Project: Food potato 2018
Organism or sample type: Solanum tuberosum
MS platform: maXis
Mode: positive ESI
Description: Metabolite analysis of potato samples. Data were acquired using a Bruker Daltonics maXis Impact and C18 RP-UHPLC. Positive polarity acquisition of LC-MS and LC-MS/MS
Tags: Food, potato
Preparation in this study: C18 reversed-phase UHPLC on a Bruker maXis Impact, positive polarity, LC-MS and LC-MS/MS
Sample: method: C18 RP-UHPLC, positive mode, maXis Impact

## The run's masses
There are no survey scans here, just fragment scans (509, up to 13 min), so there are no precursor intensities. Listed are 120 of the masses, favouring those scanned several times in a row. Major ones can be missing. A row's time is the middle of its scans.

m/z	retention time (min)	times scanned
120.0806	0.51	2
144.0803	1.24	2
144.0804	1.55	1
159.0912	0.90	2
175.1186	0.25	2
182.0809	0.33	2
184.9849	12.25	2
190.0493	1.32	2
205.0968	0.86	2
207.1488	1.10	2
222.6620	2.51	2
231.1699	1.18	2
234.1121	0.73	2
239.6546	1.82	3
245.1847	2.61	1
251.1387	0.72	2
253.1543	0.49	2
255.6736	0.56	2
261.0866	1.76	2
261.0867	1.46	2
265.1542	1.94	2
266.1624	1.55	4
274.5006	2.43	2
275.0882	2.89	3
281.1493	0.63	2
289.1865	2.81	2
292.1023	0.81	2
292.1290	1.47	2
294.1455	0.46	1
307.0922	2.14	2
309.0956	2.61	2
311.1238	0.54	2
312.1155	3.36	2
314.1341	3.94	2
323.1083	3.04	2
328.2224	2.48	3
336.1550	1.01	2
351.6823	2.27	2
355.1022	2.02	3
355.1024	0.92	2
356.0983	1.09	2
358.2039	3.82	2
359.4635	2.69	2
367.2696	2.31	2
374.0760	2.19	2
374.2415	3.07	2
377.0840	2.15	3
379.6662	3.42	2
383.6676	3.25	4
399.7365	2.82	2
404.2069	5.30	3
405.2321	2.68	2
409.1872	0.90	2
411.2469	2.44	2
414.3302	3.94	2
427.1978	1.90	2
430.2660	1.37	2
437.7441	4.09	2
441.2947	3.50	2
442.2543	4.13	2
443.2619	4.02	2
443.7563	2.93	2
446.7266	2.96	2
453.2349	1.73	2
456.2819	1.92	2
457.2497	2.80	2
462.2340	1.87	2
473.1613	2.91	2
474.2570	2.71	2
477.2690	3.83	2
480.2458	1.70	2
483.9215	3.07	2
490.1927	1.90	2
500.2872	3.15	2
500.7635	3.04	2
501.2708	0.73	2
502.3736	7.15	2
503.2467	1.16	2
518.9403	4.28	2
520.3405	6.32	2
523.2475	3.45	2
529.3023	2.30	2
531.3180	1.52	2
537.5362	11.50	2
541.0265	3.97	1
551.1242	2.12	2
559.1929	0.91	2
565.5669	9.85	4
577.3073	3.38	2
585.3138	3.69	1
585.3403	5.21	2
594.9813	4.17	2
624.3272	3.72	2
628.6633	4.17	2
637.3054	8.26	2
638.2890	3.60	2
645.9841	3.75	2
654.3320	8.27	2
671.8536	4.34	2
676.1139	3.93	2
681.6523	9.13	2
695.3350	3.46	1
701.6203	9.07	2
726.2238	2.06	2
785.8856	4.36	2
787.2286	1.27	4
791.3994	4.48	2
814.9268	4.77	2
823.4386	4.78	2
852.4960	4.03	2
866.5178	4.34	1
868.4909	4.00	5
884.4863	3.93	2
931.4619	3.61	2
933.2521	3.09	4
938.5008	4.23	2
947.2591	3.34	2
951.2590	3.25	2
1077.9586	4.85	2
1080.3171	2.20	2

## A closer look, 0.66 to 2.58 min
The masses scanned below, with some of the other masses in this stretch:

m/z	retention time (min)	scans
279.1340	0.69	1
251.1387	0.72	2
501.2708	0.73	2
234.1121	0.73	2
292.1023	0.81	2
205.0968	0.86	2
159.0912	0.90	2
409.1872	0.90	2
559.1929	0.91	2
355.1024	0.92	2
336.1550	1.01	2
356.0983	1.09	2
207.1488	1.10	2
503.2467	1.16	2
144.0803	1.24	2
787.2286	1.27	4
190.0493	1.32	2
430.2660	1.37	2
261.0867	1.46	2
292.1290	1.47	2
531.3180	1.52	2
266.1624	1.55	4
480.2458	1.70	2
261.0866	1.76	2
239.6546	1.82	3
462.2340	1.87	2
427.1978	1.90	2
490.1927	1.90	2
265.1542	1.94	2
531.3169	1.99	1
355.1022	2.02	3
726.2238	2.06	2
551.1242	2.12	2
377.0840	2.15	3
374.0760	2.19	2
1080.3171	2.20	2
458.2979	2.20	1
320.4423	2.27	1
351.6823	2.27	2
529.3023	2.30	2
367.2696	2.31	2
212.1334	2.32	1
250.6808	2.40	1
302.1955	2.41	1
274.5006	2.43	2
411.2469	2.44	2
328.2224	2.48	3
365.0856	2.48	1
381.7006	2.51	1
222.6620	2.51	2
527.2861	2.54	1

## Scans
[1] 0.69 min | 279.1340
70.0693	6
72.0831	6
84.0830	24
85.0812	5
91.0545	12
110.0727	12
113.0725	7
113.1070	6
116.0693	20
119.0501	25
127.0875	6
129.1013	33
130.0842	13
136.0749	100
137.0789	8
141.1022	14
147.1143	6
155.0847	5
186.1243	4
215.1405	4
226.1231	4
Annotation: [M+H]+ of C14H18N2O4; probably tyrosyl-proline, NC(Cc1ccc(O)cc1)C(=O)N1CCCC1C(=O)O or a near isomer. (p = 0.89).
Peaks: 91.0545 = C7H7+ (C7H12N2O4 lost) | 113.1070 = C6H13N2+ (C8H6O4 lost) | 116.0693 = C5H10NO2+ (C9H9NO2 lost) | 127.0875 = C6H11N2O+ (C8H8O3 lost) | 136.0749 = C8H10NO+ (C6H9NO3 lost) | 141.1022 = C7H13N2O+ (C7H6O3 lost) | 155.0847 = C12H11+ (C2H8N2O4 lost)

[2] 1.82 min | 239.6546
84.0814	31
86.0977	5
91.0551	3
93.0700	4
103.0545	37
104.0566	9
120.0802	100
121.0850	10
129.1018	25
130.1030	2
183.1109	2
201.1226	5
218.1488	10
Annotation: No annotation.

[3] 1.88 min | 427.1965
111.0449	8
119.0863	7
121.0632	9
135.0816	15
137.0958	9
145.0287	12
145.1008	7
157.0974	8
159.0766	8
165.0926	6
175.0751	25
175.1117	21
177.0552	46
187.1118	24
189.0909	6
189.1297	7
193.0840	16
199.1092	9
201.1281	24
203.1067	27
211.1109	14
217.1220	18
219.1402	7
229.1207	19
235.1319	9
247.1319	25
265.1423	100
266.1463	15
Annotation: Likely formula C21H30O9 ([M+H]+, ion C21H31O9+). This scan alone may not settle the call. (p = 0.78).
Peaks: 111.0449 = C6H7O2+ | 119.0863 = C9H11+ | 137.0958 = C9H13O+ | 145.0287 = C9H5O2+ | 145.1008 = C11H13+ | 175.0751 = C11H11O2+ | 175.1117 = C12H15O+ | 177.0552 = C10H9O3+ | 187.1118 = C13H15O+ | 189.0909 = C12H13O2+ | 201.1281 = C14H17O+ | 203.1067 = C13H15O2+ | 211.1109 = C15H15O+ | 217.1220 = C14H17O2+ | 229.1207 = C15H17O2+ (C6H14O7 lost) | 235.1319 = C14H19O3+ (C7H12O6 lost) | 247.1319 = C15H19O3+ (C6H12O6 lost) | 265.1423 = C15H21O4+ (C6H10O5 lost)

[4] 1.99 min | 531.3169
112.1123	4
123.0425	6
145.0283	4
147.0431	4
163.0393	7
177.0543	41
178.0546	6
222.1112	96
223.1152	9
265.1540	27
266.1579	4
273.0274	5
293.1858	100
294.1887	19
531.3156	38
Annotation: [M+H]+ of C28H42N4O6, probably Kukoamine A, O=C(CCc1ccc(O)c(O)c1)NCCCNCCCCNCCCNC(=O)CCc1ccc(O)c(O)c1. (p = 0.80). Likely class: Phenols.
Possible structures for C28H42N4O6 [M+H]+ (probability): Kukoamine A, O=C(CCc1ccc(O)c(O)c1)NCCCNCCCCNCCCNC(=O)CCc1ccc(O)c(O)c1 0.80 | Kukoamine B, NCCCN(CCCCNCCCNC(=O)CCc1ccc(O)c(O)c1)C(=O)CCc1ccc(O)c(O)c1 0.14 | other 0.06
Peaks: 112.1123 = C7H14N+ | 163.0393 = C9H7O3+ | 177.0543 = C10H9O3+ | 222.1112 = C12H16NO3+ (*CCCNC(=O)CCc1ccc(O)c(O)c1) | 265.1540 = C14H21N2O3+ (*CCNCCCNC(=O)CCc1ccc(O)c(O)c1) | 293.1858 = C16H25N2O3+ (*CCCCNCCCNC(=O)CCc1ccc(O)c(O)c1) | 531.3156 = C28H43N4O6+ precursor

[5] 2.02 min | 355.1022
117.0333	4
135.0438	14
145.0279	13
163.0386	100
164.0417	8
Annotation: Chlorogenic Acid, C16H18O9, [M+H]+, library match (level 2). SMILES O=C(C=Cc1ccc(O)c(O)c1)OC1CC(O)(C(=O)O)CC(O)C1O Could also be Cryptochlorogenic acid (O=C(C=Cc1ccc(O)c(O)c1)OC1C(O)CC(O)(C(=O)O)CC1O).
Peaks: 117.0333 = C8H5O+ | 135.0438 = C8H7O2+ | 145.0279 = C9H5O2+ | 163.0386 = C9H7O3+ (C7H12O6 lost)

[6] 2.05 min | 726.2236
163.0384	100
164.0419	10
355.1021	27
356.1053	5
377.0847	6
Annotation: Elutes with scan 5, and the two masses fit one molecule, C16H18O9, as [M+H]+ there and [2M+NH4]+ here. Tentatively Chlorogenic Acid, O=C(C=Cc1ccc(O)c(O)c1)OC1CC(O)(C(=O)O)CC(O)C1O or a related isomer (C16H18O9, [2M+NH4]+). This ion alone may not settle the call. (p = 0.52).
Peaks: 163.0384 = C9H7O3+ | 355.1021 = C16H19O9+ | 377.0847 = C18H17O9+

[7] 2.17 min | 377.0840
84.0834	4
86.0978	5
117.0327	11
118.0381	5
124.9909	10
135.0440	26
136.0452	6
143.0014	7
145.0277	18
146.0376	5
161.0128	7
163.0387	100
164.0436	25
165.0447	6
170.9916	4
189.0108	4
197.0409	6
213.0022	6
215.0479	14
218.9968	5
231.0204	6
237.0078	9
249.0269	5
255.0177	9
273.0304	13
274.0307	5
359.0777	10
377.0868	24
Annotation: [M+Na]+ of C16H18O9; best candidate, uncertain: Chlorogenic Acid, O=C(C=Cc1ccc(O)c(O)c1)OC1CC(O)(C(=O)O)CC(O)C1O. (p = 0.54).
Possible structures for C16H18O9 [M+Na]+ (probability): Chlorogenic Acid, O=C(C=Cc1ccc(O)c(O)c1)OC1CC(O)(C(=O)O)CC(O)C1O 0.54 | Cryptochlorogenic acid, O=C(C=Cc1ccc(O)c(O)c1)OC1C(O)CC(O)(C(=O)O)CC1O 0.13 | 1-Caffeoylquinic acid, O=C(C=Cc1ccc(O)c(O)c1)OC1(C(=O)O)CC(O)C(O)C(O)C1 0.05 | other 0.28
Peaks: 117.0327 = C8H5O+ | 135.0440 = C8H7O2+ | 145.0277 = C9H5O2+ | 163.0387 = C9H7O3+ | 197.0409 = C7H10NaO5+ (C9H8O4 lost) | 213.0022 = C8H5O7+ (C8H13NaO2 lost) | 377.0868 = C16H18NaO9+ precursor

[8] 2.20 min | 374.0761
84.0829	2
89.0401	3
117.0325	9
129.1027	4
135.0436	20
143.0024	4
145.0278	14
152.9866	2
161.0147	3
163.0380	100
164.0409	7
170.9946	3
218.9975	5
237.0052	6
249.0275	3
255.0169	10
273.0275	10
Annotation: Formula candidates: C15H15F3N3O3S+ 0.68. Top candidate: [M+H]+ of C15H14F3N3O3S. Under C15H15F3N3O3S+: assigned product ions: 145.0278 C9H5O2+, 135.0436 C8H7O2+, 117.0325 C8H5O+.

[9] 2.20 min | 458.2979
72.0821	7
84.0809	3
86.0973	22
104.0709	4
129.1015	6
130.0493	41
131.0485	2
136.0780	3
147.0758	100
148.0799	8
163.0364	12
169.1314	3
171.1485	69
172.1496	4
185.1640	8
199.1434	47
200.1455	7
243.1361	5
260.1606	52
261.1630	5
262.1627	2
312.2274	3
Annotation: Tentatively CCC(C)C(NC(=O)C(NC(=O)C(N)C(C)C)C(C)C)C(=O)NC(CCC(N)=O)C(=O)O or a related isomer (C21H39N5O6, [M+H]+). (p = 0.52).
Peaks: 86.0973 = C5H12N+ | 104.0709 = C4H10NO2+ | 130.0493 = C5H8NO3+ | 147.0758 = C5H11N2O3+ | 163.0364 = C7H5N3O2+• | 171.1485 = C9H19N2O+ | 185.1640 = C10H21N2O+ | 199.1434 = C10H19N2O2+ | 260.1606 = C11H22N3O4+ (C10H18N2O2 lost)

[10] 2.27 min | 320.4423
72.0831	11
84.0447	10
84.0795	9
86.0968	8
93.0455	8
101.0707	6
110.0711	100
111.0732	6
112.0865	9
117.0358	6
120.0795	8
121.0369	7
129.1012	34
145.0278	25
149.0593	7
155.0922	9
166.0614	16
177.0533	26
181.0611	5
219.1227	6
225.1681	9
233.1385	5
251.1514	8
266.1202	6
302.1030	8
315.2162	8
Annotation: Low-mass fragments fit 101.0707 C4H9N2O+, 86.0968 C5H12N+, 84.0795 C5H10N+, 84.0447 C4H6NO+.

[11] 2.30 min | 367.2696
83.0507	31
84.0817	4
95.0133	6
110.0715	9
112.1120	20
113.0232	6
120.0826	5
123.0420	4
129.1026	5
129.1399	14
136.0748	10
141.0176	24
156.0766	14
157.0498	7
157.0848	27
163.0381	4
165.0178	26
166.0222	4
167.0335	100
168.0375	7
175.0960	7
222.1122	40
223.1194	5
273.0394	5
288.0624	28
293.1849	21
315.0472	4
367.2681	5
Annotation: [M+H]+ of C19H34N4O3, probably NCCCNCCCCNCCCNC(=O)CCc1ccc(O)c(O)c1. (p = 0.72).
Possible structures for C19H34N4O3 [M+H]+ (probability): NCCCNCCCCNCCCNC(=O)CCc1ccc(O)c(O)c1 0.72 | other 0.28
Peaks: 84.0817 = C5H10N+ | 95.0133 = C5H3O2+ | 110.0715 = C5H8N3+ | 112.1120 = C7H14N+ | 113.0232 = C5H5O3+ | 136.0748 = C8H10NO+ | 141.0176 = C4H3N3O3+• | 156.0766 = C6H10N3O2+ | 157.0498 = C8H5N4+ | 157.0848 = C8H13O3+ | 163.0381 = C9H7O3+ | 167.0335 = C6H5N3O3+• | 222.1122 = C12H16NO3+ (*CCCNC(=O)CCc1ccc(O)c(O)c1) | 223.1194 = C10H15N4O2+ (C9H20O lost) | 293.1849 = C16H25N2O3+ (*CCCCNCCCNC(=O)CCc1ccc(O)c(O)c1) | 367.2681 = C19H35N4O3+ precursor

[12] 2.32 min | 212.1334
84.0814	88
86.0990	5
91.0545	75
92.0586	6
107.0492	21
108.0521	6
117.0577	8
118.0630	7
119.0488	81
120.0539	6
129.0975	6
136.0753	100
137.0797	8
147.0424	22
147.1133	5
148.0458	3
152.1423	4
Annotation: No confident match or formula.

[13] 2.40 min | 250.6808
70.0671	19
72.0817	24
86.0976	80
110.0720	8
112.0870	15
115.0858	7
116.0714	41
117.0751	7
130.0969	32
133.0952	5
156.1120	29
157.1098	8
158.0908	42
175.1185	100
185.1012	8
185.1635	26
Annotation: No annotation.

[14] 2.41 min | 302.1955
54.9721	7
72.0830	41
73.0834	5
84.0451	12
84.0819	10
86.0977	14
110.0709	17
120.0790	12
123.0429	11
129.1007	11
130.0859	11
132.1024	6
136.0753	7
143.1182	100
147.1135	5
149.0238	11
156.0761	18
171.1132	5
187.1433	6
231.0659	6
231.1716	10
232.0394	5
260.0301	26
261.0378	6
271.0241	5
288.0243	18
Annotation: Best ion formula, uncertain: C15H28NO5+. This spectrum alone may not be enough to confirm it. Some main peaks are unassigned, so the spectrum may be mixed.

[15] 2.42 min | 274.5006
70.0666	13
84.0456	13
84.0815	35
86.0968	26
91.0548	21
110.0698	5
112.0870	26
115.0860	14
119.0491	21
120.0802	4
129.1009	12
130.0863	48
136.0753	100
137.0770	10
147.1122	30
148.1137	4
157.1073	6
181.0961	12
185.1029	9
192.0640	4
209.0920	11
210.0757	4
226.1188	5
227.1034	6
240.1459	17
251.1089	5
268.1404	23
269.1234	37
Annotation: Unassigned.

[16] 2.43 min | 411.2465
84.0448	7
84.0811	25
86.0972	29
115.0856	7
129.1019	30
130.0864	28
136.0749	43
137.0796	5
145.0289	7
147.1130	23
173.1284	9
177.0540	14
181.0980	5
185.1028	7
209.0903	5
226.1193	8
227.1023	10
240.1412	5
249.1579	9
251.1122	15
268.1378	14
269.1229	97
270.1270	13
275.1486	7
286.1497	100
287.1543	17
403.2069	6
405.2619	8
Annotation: Low-mass fragments fit 115.0856 C5H11N2O+, 86.0972 C5H12N+, 84.0811 C5H10N+, 84.0448 C4H6NO+. Often a marker: 86.0972 (leucine or isoleucine immonium), 84.0811 (lysine or pipecolate immonium); isomers are possible.

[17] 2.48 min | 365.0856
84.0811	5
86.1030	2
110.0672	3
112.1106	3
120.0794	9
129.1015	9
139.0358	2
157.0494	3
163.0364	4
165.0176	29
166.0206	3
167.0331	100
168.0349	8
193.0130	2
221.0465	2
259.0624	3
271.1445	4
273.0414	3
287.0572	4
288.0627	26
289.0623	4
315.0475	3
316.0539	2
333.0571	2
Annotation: Best ion formula, uncertain: C17H17O9+. (p = 0.67).
Peaks: 165.0176 = C8H5O4+ | 167.0331 = C8H7O4+ (C9H10O5 lost) | 288.0627 = C15H12O6+•

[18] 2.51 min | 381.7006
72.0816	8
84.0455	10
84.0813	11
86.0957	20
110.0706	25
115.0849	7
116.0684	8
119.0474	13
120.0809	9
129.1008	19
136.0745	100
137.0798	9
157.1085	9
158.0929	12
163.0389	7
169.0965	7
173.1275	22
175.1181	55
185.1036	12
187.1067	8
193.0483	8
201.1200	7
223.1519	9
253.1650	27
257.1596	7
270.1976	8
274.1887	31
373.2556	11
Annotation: Low-mass fragments fit 110.0706 C5H8N3+, 86.0957 C5H12N+, 84.0813 C5H10N+, 72.0816 C4H10N+. Often a marker: 110.0706 (histidine immonium), 86.0957 (leucine or isoleucine immonium); isomers are possible.

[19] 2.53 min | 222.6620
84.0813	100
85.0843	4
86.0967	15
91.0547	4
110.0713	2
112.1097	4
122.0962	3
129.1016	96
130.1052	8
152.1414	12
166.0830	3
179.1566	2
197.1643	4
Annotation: No confident match or formula.

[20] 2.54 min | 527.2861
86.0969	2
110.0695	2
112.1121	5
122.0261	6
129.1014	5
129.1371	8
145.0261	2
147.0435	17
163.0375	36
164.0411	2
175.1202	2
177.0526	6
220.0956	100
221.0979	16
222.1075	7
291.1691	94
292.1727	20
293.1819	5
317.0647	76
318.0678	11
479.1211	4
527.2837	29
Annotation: [M+H]+ of C28H38N4O6; best candidate, uncertain: O=C(C=Cc1ccc(O)c(O)c1)NCCCNCCCCNCCCNC(=O)C=Cc1ccc(O)c(O)c1. (p = 0.60).
Possible structures for C28H38N4O6 [M+H]+ (probability): O=C(C=Cc1ccc(O)c(O)c1)NCCCNCCCCNCCCNC(=O)C=Cc1ccc(O)c(O)c1 0.60 | NCCCNCCCCN(CCCNC(=O)C=Cc1ccc(O)c(O)c1)C(=O)C=Cc1ccc(O)c(O)c1 0.04 | NCCCN(CCCCN(CCCN)C(=O)C=Cc1ccc(O)c(O)c1)C(=O)C=Cc1ccc(O)c(O)c1 0.04 | other 0.32
Peaks: 112.1121 = C7H14N+ | 147.0435 = C9H7O2+ | 163.0375 = C7H5N3O2+• | 220.0956 = C12H14NO3+ | 222.1075 = C7H16N3O5+ | 291.1691 = C16H23N2O3+ | 293.1819 = C11H25N4O5+ | 317.0647 = C14H11N3O6+• | 527.2837 = C28H39N4O6+ precursor

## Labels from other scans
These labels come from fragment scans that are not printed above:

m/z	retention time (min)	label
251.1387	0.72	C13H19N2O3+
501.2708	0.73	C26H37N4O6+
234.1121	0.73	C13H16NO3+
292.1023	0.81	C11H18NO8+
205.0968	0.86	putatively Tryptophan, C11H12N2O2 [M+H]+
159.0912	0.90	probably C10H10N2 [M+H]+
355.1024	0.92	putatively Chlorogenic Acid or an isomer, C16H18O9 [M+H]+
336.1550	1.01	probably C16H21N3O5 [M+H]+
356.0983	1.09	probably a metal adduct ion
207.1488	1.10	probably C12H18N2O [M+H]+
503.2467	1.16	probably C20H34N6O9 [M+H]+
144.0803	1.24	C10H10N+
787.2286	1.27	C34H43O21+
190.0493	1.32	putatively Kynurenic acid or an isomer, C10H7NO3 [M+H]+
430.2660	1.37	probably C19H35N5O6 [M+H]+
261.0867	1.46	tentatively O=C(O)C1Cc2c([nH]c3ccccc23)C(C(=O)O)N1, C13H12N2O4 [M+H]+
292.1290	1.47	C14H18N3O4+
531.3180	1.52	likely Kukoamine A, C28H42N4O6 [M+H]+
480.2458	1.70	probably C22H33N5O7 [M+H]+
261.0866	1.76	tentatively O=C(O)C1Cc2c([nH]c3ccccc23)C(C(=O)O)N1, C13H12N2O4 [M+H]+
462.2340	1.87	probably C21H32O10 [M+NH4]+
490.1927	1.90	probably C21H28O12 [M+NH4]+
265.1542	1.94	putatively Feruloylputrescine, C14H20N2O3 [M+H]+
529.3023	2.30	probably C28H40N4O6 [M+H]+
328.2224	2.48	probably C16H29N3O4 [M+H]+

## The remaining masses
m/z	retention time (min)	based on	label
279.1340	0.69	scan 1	likely tyrosyl-proline or an isomer, C14H18N2O4 [M+H]+
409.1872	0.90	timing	probably [2M+H]+ of the molecule that gives 205.0968 (putatively Tryptophan)
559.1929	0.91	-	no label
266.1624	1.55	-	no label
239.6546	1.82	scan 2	no label
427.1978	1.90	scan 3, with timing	probably [M+H-H2O]+ of the molecule that gives 462.2340 (C21H32O10)
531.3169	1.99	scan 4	likely Kukoamine A, C28H42N4O6 [M+H]+
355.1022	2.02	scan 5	putatively Chlorogenic Acid or an isomer, C16H18O9 [M+H]+
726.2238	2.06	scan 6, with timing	probably [2M+NH4]+ of the molecule that gives 355.1022 (putatively Chlorogenic Acid or an isomer)
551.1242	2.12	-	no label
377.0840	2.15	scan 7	tentatively Chlorogenic Acid, C16H18O9 [M+Na]+
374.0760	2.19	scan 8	no label
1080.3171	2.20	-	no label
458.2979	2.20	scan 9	tentatively CCC(C)C(NC(=O)C(NC(=O)C(N)C(C)C)C(C)C)C(=O)NC(CCC(N)=O)C(=O)O or an isomer, C21H39N5O6 [M+H]+
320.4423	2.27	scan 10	no label
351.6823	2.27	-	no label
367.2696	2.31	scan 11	likely NCCCNCCCCNCCCNC(=O)CCc1ccc(O)c(O)c1, C19H34N4O3 [M+H]+
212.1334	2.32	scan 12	no label
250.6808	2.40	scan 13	no label
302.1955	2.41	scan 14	tentatively C15H28NO5+ (the spectrum may be mixed)
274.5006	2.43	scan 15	no label
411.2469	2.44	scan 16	no label
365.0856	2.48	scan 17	tentatively C17H17O9+
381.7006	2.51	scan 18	no label
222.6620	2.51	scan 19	no label
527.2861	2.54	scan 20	tentatively O=C(C=Cc1ccc(O)c(O)c1)NCCCNCCCCNCCCNC(=O)C=Cc1ccc(O)c(O)c1, C28H38N4O6 [M+H]+

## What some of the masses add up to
- At 0.86 min, 2 masses probably come from one molecule, putatively Tryptophan (C11H12N2O2): 205.0968 [M+H]+ and 409.1872 [2M+H]+.
- At 1.87 min, 2 masses probably come from one molecule, C21H32O10: 462.2340 [M+NH4]+ and 427.1978 [M+H-H2O]+.
- At 2.02 min, 2 masses probably come from one molecule, putatively Chlorogenic Acid or an isomer (C16H18O9): 355.1022 [M+H]+ and 726.2238 [2M+NH4]+.